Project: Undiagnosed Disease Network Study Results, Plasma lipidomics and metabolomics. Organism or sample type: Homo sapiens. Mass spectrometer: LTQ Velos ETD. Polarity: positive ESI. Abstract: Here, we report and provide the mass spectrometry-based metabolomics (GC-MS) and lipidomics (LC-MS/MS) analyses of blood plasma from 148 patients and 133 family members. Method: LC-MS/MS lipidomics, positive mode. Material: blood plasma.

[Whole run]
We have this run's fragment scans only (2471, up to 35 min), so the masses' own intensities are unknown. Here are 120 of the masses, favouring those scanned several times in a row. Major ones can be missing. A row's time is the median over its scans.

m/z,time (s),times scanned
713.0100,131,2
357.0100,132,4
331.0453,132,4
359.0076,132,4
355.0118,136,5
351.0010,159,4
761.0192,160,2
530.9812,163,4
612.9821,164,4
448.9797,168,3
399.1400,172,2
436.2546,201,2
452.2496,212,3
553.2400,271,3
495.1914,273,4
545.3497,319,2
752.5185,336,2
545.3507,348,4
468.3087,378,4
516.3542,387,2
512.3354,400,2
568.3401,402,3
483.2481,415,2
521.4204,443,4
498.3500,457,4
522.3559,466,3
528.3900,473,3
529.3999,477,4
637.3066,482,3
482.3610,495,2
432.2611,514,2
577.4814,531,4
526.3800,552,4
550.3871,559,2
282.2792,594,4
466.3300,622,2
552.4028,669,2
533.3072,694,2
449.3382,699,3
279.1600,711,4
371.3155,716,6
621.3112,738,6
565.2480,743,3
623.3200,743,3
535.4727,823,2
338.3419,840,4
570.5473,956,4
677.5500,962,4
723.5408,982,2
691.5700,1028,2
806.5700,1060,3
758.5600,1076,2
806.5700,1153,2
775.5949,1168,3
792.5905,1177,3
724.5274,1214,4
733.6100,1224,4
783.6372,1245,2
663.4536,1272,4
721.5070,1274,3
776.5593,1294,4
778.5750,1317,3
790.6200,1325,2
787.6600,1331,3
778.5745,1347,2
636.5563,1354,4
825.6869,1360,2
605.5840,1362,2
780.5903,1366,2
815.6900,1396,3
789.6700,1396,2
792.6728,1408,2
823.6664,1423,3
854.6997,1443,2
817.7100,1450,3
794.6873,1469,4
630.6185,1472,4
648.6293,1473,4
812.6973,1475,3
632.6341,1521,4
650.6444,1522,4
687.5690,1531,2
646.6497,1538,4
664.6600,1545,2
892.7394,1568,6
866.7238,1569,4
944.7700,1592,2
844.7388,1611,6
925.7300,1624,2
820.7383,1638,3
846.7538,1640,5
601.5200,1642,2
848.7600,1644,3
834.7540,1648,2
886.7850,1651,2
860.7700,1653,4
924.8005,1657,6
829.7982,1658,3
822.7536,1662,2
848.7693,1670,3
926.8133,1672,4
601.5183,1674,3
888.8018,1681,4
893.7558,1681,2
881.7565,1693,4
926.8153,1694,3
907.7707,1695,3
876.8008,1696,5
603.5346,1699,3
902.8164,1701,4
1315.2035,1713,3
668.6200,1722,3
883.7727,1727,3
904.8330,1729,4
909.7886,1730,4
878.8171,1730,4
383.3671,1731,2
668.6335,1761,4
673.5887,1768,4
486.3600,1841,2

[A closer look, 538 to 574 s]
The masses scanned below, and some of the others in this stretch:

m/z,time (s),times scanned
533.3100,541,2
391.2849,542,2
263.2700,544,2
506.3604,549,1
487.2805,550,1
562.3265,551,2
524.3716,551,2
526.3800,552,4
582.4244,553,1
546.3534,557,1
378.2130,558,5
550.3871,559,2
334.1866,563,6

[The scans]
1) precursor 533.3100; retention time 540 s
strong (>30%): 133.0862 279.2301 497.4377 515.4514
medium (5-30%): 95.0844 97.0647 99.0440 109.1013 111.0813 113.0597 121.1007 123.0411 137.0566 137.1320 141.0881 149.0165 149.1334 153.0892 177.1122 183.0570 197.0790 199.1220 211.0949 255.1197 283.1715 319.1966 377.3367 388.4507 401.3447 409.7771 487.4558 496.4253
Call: Best ion formula, uncertain: C30H45O8+. A better scan would help confirm this.

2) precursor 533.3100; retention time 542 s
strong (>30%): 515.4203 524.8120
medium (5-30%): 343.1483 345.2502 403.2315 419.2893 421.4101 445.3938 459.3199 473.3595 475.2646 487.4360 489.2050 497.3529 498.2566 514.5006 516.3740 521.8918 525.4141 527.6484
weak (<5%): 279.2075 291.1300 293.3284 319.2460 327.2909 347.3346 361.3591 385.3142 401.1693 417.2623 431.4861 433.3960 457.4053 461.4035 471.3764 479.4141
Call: Best ion formula, uncertain: C30H45O8+. A better scan would help confirm this.

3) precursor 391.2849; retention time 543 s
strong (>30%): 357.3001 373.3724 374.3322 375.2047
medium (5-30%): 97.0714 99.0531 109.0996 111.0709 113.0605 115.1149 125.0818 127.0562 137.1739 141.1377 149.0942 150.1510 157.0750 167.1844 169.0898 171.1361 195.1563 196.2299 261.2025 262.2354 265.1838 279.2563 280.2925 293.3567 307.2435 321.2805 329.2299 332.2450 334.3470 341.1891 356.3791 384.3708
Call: Composition C24H39O4+; not identified further. A better scan would help confirm this.

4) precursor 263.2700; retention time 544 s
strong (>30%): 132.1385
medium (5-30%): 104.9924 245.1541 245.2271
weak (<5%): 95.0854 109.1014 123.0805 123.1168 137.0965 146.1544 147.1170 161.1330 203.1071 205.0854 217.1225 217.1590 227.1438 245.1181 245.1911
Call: Best ion formula, uncertain: C14H35N2O2+.
Fragment ions:
132.1385 C7H18NO+ (loss of C7H17NO)

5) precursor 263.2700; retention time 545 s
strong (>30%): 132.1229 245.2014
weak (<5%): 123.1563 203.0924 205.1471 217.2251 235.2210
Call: Best ion formula, uncertain: C14H35N2O2+. A better scan would help confirm this. Much of the strong signal is not assigned to this ion.

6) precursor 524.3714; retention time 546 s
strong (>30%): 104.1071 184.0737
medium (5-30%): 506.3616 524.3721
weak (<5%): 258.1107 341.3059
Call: Fragments are those of a lysophosphatidylcholine. Mass fits LPC 18:0, C26H54NO7P, as [M+H]+.
Fragment ions:
104.1071 C5H14NO+
184.0737 C5H15NO4P+
506.3616 C26H53NO6P+ (loss of H2O)
524.3721 precursor

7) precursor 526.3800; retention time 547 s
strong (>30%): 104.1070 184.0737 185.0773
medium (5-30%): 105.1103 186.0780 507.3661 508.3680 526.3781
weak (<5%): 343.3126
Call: Best ion formula, uncertain: C26H55NO7P+. What was isolated is the M+2 isotope of that ion.

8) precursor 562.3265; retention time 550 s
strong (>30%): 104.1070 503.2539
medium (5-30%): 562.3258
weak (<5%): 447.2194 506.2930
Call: Comes out with scan 6, and the two masses fit one molecule, C26H54NO7P, as [M+H]+ there and [M+K]+ here. Tentatively the lipid LPC 18:0 (C26H54NO7P, [M+K]+).
Fragment ions:
104.1070 C5H14NO+
503.2539 C23H45KO7P+ (loss of C3H9N)
562.3258 precursor

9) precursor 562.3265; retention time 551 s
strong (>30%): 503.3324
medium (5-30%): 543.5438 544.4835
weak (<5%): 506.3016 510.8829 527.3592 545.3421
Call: Comes out with scan 6, and together they fit one molecule, C26H54NO7P, as [M+H]+ there and [M+K]+ here. So this ion is probably C26H54KNO7P+.

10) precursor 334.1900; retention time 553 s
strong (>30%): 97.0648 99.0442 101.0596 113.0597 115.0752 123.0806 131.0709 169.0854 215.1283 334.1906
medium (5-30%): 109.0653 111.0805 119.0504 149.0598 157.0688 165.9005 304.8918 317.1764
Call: Low-mass fragments fit 131.0709 C6H11O3+, 123.0806 C8H11O+, 111.0805 C7H11O+, 109.0653 C7H9O+, 99.0442 C5H7O2+.

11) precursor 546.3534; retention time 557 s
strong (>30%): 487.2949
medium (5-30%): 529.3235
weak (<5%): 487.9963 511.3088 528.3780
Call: Composition C26H54NNaO7P+; not identified further. A better scan would help confirm this. Much of the strong signal is not assigned to this ion.

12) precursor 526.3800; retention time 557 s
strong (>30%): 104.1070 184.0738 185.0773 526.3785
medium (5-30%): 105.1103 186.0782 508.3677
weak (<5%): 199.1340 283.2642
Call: Best ion formula, uncertain: C26H55NO7P+. What was isolated is the M+2 isotope of that ion.

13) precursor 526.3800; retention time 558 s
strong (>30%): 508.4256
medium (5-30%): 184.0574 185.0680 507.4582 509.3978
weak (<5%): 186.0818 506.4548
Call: Best ion formula, uncertain: C26H55NO7P+. What was isolated is the M+2 isotope of that ion.

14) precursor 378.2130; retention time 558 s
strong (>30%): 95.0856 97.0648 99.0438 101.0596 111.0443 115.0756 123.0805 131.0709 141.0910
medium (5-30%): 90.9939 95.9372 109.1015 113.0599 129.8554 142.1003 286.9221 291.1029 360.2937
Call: Best ion formula, uncertain: C17H32NO8+. The call may need more than this one scan.
Fragment ions:
95.0856 C7H11+
97.0648 C6H9O+
99.0438 C5H7O2+
101.0596 C5H9O2+
109.1015 C8H13+
111.0443 C6H7O2+
113.0599 C6H9O2+
115.0756 C6H11O2+
123.0805 C8H11O+
131.0709 C6H11O3+
141.0910 C8H13O2+

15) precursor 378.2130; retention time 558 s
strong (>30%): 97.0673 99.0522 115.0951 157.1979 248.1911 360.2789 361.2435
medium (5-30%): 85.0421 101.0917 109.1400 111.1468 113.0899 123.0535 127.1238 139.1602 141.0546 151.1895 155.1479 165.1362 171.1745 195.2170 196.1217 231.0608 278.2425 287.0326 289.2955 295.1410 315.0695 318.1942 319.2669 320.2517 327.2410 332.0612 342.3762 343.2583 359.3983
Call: Low-mass fragments fit 171.1745 C11H23O+, 127.1238 C7H15N2+.

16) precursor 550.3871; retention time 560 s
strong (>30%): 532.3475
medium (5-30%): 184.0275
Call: Composition C28H57NO7P+; not identified further. A better scan would help confirm this.

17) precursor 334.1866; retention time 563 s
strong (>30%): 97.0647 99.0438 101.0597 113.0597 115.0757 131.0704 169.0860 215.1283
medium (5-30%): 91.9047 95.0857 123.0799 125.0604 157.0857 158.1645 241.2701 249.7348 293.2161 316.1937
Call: Best ion formula, uncertain: C15H28NO7+. The call may need more than this one scan.
Fragment ions:
95.0857 C7H11+
97.0647 C6H9O+
99.0438 C5H7O2+
101.0597 C5H9O2+
113.0597 C6H9O2+
115.0757 C6H11O2+
123.0799 C8H11O+
125.0604 C7H9O2+
131.0704 C6H11O3+
157.0857 C8H13O3+ (loss of C7H15NO4)
169.0860 C9H13O3+ (loss of C6H15NO4)
215.1283 C11H19O4+ (loss of C4H9NO3)

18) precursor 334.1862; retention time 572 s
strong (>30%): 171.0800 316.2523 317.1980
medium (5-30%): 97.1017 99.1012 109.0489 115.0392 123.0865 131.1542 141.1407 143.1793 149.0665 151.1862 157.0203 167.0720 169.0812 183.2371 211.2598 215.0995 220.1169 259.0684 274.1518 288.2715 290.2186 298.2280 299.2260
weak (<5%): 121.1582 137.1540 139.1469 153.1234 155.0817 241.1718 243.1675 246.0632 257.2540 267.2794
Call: Low-mass fragments fit 143.1793 C10H23+, 131.1542 C7H19N2+, 115.0392 C5H7O3+, 109.0489 C3H9O4+, 97.1017 C7H13+.

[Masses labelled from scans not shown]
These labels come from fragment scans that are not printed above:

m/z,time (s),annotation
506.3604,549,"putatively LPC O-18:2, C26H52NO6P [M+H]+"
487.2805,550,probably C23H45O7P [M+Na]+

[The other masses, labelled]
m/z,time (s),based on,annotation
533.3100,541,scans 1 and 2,tentatively C30H45O8+
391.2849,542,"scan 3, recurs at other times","probably C24H39O4+ (perhaps background, or a peak's tail)"
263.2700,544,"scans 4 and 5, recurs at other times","tentatively C14H35N2O2+ (perhaps background, or a peak's tail)"
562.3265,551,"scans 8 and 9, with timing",probably [M+K]+ of the molecule that gives 524.3716 (LPC 18:0)
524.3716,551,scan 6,"LPC 18:0, C26H54NO7P [M+H]+"
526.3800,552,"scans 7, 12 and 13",perhaps an isotope peak of C26H55NO7P+
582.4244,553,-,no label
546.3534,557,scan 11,probably C26H54NNaO7P+ (the spectrum may be mixed)
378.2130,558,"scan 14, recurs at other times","tentatively C17H32NO8+ (perhaps background, or a peak's tail)"
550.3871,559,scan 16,probably C28H57NO7P+
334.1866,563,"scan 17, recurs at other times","tentatively C15H28NO7+ (perhaps background, or a peak's tail)"

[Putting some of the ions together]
- At 551 s, 2 masses probably come from one molecule, LPC 18:0 (C26H54NO7P): 524.3716 [M+H]+ and 562.3265 [M+K]+.